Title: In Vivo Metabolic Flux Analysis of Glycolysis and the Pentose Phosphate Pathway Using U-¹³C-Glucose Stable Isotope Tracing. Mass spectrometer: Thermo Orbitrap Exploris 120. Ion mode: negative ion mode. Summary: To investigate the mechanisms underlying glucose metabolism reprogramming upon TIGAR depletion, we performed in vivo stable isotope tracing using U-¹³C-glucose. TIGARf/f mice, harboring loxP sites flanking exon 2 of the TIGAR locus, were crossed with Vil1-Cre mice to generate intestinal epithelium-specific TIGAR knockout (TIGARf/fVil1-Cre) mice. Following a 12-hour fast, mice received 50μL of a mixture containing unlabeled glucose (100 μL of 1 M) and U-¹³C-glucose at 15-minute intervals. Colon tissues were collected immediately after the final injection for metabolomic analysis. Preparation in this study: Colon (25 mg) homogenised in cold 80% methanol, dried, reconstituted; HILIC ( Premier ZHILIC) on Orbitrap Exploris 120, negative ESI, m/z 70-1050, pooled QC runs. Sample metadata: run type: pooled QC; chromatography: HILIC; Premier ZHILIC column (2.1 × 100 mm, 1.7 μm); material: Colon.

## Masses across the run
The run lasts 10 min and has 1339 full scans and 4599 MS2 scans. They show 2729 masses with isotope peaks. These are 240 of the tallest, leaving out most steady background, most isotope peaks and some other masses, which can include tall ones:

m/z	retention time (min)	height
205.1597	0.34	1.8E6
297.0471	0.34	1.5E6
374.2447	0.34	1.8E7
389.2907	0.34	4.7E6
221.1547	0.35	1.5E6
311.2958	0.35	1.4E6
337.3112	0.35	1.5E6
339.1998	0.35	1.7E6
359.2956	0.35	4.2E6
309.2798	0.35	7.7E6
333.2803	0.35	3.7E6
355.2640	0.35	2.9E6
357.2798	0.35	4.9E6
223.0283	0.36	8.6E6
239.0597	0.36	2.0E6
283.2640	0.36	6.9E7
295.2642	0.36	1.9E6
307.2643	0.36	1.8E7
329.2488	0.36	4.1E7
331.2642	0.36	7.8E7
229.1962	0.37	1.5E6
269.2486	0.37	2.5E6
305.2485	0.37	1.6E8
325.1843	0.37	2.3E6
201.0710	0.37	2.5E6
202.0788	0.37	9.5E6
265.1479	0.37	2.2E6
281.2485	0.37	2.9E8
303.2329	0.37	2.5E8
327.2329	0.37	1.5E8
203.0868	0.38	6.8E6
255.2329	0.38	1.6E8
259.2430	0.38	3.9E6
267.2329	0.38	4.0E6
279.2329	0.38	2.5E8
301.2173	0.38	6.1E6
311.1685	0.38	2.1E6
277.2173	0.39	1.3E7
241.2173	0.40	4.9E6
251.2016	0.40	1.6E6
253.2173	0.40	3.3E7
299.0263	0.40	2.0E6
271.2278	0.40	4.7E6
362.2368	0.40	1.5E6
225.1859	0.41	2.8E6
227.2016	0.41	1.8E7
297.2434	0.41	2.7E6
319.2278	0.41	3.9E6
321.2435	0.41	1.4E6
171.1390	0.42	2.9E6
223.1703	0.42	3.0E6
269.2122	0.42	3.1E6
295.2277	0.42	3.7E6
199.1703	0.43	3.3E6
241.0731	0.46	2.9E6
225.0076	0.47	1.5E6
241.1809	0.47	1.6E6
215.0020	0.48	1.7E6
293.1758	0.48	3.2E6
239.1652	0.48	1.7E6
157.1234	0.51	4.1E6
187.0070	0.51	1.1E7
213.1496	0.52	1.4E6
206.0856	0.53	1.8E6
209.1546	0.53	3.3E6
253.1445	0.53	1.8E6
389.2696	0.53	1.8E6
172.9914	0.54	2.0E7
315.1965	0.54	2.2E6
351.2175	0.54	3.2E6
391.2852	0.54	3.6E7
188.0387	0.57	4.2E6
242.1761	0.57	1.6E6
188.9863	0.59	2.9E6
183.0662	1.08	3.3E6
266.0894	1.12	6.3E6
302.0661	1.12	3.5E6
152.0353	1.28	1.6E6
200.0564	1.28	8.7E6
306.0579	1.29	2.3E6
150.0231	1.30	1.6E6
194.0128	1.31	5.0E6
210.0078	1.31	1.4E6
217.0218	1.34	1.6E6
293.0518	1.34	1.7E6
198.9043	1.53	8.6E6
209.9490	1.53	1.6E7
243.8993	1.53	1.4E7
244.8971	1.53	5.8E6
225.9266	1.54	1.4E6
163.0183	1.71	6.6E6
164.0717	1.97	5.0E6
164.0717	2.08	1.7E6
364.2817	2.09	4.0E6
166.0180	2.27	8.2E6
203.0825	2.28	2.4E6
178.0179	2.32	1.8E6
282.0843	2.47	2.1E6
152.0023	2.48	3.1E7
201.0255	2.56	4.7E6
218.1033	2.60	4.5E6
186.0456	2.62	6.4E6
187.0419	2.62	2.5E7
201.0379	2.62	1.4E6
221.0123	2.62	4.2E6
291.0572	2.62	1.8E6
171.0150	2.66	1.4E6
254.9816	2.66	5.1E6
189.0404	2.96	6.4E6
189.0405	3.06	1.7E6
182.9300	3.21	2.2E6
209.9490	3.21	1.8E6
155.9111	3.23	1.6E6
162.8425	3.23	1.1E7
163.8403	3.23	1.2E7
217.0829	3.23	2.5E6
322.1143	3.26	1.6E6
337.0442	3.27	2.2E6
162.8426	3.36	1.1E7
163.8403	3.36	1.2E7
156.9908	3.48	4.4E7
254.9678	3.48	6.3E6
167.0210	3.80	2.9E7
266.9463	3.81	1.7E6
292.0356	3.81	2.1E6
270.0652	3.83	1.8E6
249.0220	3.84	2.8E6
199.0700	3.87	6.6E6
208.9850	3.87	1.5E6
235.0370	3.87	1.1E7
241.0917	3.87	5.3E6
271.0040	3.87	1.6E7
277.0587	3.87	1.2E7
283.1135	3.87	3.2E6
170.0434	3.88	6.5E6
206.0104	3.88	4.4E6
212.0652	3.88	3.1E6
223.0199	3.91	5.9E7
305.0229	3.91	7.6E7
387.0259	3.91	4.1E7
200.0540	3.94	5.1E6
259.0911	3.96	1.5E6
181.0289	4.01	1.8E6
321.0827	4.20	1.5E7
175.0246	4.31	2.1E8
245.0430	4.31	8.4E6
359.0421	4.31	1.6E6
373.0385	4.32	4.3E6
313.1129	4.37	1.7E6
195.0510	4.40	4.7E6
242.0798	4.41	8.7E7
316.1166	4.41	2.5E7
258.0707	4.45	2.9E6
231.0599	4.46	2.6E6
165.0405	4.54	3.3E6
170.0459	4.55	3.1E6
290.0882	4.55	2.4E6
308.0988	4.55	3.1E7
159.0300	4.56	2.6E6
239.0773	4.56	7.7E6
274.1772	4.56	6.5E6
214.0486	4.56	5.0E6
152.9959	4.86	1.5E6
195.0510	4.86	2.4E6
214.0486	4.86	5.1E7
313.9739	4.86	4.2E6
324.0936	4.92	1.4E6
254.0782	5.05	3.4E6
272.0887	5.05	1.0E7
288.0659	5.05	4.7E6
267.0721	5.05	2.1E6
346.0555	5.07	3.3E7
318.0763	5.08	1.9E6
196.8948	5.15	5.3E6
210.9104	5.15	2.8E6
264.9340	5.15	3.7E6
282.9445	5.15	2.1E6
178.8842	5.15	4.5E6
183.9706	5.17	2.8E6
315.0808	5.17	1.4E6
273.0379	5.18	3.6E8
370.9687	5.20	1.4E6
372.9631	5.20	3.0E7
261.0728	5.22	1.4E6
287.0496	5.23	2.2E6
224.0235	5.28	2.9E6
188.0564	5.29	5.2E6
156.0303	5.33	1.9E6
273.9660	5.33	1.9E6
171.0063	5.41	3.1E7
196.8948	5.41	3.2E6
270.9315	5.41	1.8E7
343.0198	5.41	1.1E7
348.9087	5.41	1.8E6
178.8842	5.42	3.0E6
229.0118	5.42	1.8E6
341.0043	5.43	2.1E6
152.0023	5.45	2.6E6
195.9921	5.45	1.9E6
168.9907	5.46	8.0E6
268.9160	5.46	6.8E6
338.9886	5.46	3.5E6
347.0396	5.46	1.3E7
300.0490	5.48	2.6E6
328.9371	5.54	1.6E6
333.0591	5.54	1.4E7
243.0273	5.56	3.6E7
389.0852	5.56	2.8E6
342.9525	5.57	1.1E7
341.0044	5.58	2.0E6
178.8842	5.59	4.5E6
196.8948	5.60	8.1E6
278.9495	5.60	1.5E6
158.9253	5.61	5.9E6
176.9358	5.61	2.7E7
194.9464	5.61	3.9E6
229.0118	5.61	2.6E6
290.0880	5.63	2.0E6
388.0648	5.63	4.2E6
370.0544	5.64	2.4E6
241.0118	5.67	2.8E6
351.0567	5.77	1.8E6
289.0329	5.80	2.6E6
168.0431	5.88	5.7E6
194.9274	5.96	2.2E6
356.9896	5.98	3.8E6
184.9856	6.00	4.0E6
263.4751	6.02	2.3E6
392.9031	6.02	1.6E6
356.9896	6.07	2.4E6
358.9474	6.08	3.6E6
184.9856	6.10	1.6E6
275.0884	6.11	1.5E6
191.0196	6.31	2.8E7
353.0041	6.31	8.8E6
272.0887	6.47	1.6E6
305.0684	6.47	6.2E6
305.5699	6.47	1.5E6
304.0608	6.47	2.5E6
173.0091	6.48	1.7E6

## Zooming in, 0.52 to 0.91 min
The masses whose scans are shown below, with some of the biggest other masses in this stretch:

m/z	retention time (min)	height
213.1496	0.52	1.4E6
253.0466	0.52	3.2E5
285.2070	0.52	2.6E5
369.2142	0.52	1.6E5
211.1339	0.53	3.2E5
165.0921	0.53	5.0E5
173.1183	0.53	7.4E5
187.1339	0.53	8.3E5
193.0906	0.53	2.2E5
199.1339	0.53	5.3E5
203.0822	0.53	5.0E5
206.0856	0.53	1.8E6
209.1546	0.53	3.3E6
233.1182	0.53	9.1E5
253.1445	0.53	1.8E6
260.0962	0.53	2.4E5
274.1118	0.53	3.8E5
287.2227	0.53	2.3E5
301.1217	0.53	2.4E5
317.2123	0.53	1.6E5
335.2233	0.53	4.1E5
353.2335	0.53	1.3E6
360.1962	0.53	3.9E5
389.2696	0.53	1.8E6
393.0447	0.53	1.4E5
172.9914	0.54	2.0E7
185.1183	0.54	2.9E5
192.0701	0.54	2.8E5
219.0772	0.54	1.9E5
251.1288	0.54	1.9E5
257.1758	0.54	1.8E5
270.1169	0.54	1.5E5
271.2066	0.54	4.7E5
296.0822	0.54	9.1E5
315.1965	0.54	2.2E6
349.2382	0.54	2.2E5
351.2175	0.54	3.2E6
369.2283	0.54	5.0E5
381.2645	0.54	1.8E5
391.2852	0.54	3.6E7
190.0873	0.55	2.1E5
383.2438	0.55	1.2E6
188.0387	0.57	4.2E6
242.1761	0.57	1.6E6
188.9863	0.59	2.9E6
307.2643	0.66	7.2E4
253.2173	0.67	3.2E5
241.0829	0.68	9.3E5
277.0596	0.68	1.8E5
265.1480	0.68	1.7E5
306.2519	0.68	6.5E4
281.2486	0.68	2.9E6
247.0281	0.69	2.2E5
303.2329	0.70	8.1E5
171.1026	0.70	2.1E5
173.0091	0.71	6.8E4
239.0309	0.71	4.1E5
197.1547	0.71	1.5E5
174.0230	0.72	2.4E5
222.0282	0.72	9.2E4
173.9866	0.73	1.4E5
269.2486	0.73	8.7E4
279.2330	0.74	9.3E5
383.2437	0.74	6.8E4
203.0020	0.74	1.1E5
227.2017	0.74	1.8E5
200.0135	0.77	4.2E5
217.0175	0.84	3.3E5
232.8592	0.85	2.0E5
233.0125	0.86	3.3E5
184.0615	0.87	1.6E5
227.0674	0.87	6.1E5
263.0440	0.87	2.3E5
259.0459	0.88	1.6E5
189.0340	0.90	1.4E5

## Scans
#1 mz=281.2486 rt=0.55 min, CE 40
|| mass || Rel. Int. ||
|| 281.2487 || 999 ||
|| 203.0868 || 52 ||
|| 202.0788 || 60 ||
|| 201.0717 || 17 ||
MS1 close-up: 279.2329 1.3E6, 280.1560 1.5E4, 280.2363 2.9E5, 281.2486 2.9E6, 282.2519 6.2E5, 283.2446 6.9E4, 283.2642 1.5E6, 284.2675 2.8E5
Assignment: Ion formula C18H33O2-; adduct and structure open.

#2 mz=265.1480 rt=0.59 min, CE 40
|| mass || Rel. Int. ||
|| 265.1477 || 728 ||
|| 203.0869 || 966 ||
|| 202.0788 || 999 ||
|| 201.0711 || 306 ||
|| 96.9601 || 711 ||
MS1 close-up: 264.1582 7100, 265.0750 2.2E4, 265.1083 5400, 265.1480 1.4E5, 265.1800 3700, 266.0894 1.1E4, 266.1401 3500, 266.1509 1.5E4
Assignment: Ion formula C12H25O4S-; adduct and structure open. Much of the strong signal is not assigned to this ion.

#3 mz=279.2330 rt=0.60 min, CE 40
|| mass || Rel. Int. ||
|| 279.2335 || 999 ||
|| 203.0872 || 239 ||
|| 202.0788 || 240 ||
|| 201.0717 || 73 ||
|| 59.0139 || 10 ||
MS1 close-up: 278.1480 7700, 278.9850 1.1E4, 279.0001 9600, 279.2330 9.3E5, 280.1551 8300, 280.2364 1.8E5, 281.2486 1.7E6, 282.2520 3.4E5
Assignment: Tentative composition C18H31O2-.

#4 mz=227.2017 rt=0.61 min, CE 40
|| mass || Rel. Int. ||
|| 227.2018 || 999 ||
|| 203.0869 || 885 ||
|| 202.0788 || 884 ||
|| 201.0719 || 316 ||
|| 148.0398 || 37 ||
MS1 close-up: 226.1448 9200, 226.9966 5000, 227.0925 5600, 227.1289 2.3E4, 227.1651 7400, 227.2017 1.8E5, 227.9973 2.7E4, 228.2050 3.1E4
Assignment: Ion formula C14H27O2-; adduct and structure open. Much of the strong signal is not assigned to this ion.

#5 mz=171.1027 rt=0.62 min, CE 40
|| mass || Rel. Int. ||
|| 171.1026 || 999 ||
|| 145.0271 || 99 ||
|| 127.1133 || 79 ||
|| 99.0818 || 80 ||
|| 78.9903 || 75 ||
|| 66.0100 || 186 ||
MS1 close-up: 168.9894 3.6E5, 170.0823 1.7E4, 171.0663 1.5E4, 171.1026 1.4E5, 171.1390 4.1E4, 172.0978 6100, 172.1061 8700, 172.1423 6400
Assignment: Ion C9H15O3-, likely [M-H]- of C9H16O3; structure open.

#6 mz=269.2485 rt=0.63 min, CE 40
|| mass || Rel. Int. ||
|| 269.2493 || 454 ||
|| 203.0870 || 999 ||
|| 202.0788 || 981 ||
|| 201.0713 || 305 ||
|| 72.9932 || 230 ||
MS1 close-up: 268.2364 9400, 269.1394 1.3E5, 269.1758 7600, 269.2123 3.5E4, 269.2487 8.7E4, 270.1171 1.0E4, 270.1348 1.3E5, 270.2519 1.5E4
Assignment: Tentative composition C17H33O2-. Much of the strong signal is not assigned to this ion. The spectrum may be mixed.

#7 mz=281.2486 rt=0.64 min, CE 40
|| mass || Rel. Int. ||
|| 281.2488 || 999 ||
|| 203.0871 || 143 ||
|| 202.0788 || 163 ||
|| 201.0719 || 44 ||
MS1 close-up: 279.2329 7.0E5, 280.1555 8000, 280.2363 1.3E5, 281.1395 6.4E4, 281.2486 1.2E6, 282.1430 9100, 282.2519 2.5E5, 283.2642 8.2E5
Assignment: Ion formula C18H33O2-; adduct and structure open.

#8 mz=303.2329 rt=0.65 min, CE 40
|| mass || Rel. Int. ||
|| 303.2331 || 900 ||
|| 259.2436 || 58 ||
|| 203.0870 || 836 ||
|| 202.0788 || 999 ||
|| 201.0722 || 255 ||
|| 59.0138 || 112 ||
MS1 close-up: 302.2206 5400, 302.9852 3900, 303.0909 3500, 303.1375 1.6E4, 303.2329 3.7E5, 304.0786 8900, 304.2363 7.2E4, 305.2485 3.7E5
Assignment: Tentative composition C20H31O2-. Much of the strong signal is not assigned to this ion.

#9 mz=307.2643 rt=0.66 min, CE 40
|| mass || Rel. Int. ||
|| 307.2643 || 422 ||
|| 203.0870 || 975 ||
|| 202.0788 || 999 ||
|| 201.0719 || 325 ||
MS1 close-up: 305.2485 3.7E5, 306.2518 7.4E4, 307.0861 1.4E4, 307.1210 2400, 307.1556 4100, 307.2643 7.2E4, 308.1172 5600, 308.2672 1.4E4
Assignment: Tentative composition C20H35O2-. Much of the strong signal is not assigned to this ion.

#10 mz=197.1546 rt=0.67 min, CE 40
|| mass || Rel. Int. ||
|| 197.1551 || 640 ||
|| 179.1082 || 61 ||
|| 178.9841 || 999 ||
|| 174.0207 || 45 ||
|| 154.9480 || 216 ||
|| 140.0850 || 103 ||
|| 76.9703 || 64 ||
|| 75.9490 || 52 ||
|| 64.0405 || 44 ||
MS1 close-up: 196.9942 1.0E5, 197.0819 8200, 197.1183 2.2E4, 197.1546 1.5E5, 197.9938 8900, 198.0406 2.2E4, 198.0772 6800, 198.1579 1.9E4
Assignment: Tentative composition C12H21O2-. Much of the strong signal is not assigned to this ion.

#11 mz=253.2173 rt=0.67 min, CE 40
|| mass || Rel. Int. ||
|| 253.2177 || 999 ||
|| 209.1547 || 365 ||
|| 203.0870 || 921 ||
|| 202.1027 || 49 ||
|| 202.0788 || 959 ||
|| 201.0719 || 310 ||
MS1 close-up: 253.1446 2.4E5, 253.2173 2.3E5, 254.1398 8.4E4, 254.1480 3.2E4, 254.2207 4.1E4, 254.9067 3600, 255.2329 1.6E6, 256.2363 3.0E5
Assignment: Ion C16H29O2-, likely [M-H]- of C16H30O2; structure open. Much of the strong signal is not assigned to this ion. The spectrum may be mixed.

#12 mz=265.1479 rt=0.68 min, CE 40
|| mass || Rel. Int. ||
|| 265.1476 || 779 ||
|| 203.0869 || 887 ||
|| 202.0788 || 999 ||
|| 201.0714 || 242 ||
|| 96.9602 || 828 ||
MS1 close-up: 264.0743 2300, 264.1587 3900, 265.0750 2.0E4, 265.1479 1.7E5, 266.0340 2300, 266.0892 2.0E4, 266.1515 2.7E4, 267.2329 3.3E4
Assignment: Ion formula C12H25O4S-; adduct and structure open. Much of the strong signal is not assigned to this ion.

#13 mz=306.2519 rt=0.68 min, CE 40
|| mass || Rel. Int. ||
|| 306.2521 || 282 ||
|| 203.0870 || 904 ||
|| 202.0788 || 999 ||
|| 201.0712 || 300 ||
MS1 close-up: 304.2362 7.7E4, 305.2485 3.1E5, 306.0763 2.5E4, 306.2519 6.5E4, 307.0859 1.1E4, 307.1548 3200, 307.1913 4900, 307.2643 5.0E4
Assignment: Tentative composition C20H33O2-. What was isolated is the M+1 isotope of that ion.

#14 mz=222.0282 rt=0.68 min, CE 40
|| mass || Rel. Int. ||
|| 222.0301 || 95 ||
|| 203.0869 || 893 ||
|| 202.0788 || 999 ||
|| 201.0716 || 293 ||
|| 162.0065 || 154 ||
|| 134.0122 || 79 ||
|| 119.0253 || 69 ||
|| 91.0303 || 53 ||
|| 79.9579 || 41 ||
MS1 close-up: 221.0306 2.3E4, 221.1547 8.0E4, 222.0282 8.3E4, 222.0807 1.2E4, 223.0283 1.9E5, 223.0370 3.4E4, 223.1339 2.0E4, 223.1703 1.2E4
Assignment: Precursor loses C2H4O2 to 162.0065. Low-mass fragments fit 91.0303 C5H3N2-.

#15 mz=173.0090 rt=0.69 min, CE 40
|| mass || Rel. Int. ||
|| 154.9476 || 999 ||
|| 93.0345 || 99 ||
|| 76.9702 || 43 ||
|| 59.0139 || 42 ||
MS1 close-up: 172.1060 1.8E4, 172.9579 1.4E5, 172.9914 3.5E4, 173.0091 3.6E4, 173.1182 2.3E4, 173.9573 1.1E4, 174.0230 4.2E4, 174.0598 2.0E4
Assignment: Tentative composition C6H5O6-. This spectrum alone may not be enough to confirm it. Much of the strong signal is not assigned to this ion. The spectrum may be mixed.

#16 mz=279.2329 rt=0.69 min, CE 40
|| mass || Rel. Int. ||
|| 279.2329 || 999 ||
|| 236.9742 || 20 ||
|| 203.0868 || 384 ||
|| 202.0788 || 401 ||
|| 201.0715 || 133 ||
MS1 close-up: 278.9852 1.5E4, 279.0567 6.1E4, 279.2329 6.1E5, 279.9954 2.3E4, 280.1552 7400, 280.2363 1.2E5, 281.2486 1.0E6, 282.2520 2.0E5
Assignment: Tentative composition C18H31O2-.

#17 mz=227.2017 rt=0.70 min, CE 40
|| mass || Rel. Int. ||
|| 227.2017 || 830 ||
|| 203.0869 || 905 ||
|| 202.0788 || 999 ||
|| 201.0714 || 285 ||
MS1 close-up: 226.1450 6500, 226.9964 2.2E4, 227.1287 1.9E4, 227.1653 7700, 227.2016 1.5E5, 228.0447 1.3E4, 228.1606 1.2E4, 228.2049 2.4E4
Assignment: Ion formula C14H27O2-; adduct and structure open. Much of the strong signal is not assigned to this ion.

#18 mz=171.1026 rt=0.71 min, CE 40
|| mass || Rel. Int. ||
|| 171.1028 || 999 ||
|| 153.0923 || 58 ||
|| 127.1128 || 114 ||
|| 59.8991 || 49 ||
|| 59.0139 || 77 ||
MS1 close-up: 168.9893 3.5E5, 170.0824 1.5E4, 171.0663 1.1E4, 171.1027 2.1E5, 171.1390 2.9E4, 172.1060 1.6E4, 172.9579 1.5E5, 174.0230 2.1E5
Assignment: Ion C9H15O3-, likely [M-H]- of C9H16O3; structure open.
Peak formulas, by exact mass: 171.1028 = C9H15O3- (precursor); 153.0923 = C9H13O2-; 127.1128 = C8H15O-; 59.0139 = C2H3O2-
Structure candidates for C9H16O3 [M-H]-, most likely first: FA 9:1+1O, O=CCCCCCCCC(=O)O: 28%; 8-oxo-nonanoic acid, CC(=O)CCCCCCC(=O)O: 6%; 7-methyl-8-oxooctanoic acid, CC(C=O)CCCCCC(=O)O (in silico): 3%; none of these: 63%

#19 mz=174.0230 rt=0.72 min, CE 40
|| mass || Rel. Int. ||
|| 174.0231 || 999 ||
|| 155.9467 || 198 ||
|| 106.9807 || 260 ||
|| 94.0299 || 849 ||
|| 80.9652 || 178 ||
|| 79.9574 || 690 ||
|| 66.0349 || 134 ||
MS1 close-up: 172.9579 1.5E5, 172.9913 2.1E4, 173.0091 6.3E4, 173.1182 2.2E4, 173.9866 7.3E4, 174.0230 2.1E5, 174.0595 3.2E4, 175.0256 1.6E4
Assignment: Ion formula C6H8NO3S-; adduct and structure open.
Peak formulas, by exact mass: 174.0231 = C6H8NO3S- (precursor); 106.9807 = C2H3O3S-; 94.0299 = C5H4NO-; 80.9652 = HO3S-; 66.0349 = C4H4N-

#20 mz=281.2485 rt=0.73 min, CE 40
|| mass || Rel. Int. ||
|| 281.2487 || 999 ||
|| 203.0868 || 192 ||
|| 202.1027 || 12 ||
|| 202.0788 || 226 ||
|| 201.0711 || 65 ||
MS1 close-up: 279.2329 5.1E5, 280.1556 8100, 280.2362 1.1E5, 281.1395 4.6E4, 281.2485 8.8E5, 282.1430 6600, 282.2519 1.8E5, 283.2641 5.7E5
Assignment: Ion formula C18H33O2-; adduct and structure open.

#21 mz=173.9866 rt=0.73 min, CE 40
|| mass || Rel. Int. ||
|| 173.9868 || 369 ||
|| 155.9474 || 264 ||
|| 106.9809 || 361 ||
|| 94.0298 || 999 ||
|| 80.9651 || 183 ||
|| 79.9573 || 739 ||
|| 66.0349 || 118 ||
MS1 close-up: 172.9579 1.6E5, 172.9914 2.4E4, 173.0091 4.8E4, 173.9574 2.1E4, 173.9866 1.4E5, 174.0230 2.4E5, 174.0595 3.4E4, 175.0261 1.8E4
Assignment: Candidate ion formulas, none certain: C5H4NO4S-, score 0.96. The first would be C5H5NO4S as [M-H]-. Under C5H4NO4S-: peaks explained: 106.9809 C2H3O3S-, 94.0298 C5H4NO-, 80.9651 HO3S-, 66.0349 C4H4N-. Precursor loses SO3 to 94.0298. The spectrum may be mixed.

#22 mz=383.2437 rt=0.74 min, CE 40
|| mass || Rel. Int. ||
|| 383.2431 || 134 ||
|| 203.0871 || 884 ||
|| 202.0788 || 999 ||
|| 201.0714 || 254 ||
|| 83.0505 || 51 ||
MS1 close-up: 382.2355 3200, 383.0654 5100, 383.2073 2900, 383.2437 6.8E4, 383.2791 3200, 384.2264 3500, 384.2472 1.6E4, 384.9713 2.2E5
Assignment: Tentative composition C21H35O6-.

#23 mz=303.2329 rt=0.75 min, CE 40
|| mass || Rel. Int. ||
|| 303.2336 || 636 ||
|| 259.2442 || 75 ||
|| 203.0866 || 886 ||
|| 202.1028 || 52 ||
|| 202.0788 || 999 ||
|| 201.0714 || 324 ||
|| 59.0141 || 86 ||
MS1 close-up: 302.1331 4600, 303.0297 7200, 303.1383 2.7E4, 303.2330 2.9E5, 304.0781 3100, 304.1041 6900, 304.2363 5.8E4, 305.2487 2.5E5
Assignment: Tentative composition C20H31O2-. Much of the strong signal is not assigned to this ion.

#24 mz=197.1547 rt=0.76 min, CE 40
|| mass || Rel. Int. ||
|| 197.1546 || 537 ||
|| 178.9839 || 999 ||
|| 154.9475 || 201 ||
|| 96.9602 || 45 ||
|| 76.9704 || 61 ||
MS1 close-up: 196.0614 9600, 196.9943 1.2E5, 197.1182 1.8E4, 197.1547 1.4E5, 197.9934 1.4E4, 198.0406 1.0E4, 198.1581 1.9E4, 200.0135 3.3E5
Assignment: Tentative composition C12H21O2-. Much of the strong signal is not assigned to this ion. The spectrum may be mixed.

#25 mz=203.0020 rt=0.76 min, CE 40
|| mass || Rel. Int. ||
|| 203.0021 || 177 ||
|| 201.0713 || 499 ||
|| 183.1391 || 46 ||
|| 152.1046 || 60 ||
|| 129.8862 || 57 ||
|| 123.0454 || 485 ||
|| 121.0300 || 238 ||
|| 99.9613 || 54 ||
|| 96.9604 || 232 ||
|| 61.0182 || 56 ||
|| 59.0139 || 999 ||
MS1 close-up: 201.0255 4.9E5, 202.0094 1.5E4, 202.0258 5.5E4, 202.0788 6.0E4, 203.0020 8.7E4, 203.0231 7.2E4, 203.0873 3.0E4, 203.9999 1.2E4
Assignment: Ion formula C7H7O5S-; adduct and structure open.
Peak formulas, by exact mass: 203.0021 = C7H7O5S- (precursor); 123.0454 = C7H7O2-; 121.0300 = C7H5O2-; 96.9604 = HO4S-; 59.0139 = C2H3O2-

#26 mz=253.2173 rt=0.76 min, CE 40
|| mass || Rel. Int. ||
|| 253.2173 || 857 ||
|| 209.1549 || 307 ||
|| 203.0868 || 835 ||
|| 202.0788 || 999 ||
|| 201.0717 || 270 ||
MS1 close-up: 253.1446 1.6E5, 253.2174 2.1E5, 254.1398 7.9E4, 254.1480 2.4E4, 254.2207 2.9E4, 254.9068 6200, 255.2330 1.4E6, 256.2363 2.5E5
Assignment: Ion C16H29O2-, likely [M-H]- of C16H30O2; structure open. Much of the strong signal is not assigned to this ion.

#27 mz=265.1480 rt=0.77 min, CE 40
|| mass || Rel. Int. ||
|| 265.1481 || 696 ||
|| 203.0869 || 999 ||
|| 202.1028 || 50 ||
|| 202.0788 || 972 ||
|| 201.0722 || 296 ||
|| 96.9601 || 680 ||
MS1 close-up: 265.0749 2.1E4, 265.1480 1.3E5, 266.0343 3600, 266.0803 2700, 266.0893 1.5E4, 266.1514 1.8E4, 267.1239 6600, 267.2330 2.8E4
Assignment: Ion formula C12H25O4S-; adduct and structure open. Much of the strong signal is not assigned to this ion.

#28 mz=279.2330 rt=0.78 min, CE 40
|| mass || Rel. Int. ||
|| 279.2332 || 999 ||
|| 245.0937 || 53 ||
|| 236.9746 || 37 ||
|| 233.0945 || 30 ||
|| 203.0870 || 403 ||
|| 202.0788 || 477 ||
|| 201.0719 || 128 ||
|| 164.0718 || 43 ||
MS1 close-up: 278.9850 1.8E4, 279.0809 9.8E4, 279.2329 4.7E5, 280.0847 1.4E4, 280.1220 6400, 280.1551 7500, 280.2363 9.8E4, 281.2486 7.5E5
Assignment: Tentative composition C18H31O2-. Much of the strong signal is not assigned to this ion.

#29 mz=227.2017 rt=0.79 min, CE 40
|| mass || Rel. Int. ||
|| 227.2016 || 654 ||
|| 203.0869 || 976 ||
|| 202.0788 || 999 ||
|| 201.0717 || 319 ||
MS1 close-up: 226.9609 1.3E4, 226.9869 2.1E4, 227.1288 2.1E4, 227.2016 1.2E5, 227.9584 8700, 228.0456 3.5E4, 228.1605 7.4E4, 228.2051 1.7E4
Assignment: Ion formula C14H27O2-; adduct and structure open. Much of the strong signal is not assigned to this ion.

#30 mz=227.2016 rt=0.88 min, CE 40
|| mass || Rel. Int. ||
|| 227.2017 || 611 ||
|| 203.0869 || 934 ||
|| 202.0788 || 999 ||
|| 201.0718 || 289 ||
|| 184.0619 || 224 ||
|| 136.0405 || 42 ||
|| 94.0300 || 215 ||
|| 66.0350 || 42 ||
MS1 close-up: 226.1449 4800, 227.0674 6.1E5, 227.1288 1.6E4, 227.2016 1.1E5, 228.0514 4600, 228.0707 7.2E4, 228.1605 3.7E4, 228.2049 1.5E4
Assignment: Ion formula C14H27O2-; adduct and structure open. Much of the strong signal is not assigned to this ion. The spectrum may be mixed.

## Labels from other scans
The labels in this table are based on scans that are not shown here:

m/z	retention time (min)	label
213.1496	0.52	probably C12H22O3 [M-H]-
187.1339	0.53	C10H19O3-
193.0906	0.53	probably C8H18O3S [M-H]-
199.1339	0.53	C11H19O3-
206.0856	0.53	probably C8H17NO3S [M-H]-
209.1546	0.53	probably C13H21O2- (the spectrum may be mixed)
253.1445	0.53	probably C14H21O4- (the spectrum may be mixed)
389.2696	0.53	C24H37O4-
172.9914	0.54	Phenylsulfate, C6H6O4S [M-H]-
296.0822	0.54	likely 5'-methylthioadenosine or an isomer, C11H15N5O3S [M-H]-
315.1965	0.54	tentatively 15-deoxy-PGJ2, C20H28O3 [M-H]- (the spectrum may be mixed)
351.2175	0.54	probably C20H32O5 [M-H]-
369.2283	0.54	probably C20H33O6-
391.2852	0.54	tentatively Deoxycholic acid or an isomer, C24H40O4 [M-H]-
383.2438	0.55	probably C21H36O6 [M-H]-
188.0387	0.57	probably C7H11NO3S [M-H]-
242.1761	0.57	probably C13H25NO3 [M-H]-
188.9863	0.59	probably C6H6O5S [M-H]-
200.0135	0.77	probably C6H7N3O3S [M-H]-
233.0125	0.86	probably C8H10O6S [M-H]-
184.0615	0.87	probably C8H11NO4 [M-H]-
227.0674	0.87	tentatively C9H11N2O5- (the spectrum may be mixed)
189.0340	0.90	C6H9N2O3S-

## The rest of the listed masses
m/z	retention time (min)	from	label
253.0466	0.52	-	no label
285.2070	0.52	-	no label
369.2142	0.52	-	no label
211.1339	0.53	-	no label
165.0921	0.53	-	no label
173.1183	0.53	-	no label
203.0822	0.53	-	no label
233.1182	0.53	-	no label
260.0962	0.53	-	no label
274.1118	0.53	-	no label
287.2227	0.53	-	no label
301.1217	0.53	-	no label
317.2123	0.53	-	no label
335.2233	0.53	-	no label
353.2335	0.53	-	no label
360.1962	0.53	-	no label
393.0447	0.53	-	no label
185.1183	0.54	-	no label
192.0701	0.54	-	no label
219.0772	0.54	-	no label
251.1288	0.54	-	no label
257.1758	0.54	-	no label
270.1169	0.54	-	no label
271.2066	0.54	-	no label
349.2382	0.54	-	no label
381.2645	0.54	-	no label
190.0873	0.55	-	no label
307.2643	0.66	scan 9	tentatively C20H35O2- (the spectrum may be mixed)
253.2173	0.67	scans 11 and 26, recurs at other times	probably C16H30O2 [M-H]- (the spectrum may be mixed) (perhaps background, or a peak's tail)
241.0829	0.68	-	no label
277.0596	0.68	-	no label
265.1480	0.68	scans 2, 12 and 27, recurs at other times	probably C12H25O4S- (the spectrum may be mixed) (perhaps background, or a peak's tail)
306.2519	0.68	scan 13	perhaps an isotope peak of C20H33O2-
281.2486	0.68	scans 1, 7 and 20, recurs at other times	probably C18H33O2- (perhaps background, or a peak's tail)
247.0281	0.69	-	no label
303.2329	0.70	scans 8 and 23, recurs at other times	tentatively C20H31O2- (the spectrum may be mixed) (perhaps background, or a peak's tail)
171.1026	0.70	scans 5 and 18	probably C9H16O3 [M-H]-
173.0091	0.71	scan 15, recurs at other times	tentatively C6H5O6- (the spectrum may be mixed) (perhaps background, or a peak's tail)
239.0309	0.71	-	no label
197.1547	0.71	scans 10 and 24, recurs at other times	tentatively C12H21O2- (the spectrum may be mixed) (perhaps background, or a peak's tail)
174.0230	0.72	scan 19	C6H8NO3S-
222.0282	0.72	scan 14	no label
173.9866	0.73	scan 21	no label
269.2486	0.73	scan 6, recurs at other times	tentatively C17H33O2- (the spectrum may be mixed) (perhaps background, or a peak's tail)
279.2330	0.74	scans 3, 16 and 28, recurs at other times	tentatively C18H31O2- (perhaps background, or a peak's tail)
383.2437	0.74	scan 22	tentatively C21H35O6-
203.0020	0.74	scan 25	C7H7O5S-
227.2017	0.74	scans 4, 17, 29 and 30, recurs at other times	probably C14H27O2- (the spectrum may be mixed) (perhaps background, or a peak's tail)
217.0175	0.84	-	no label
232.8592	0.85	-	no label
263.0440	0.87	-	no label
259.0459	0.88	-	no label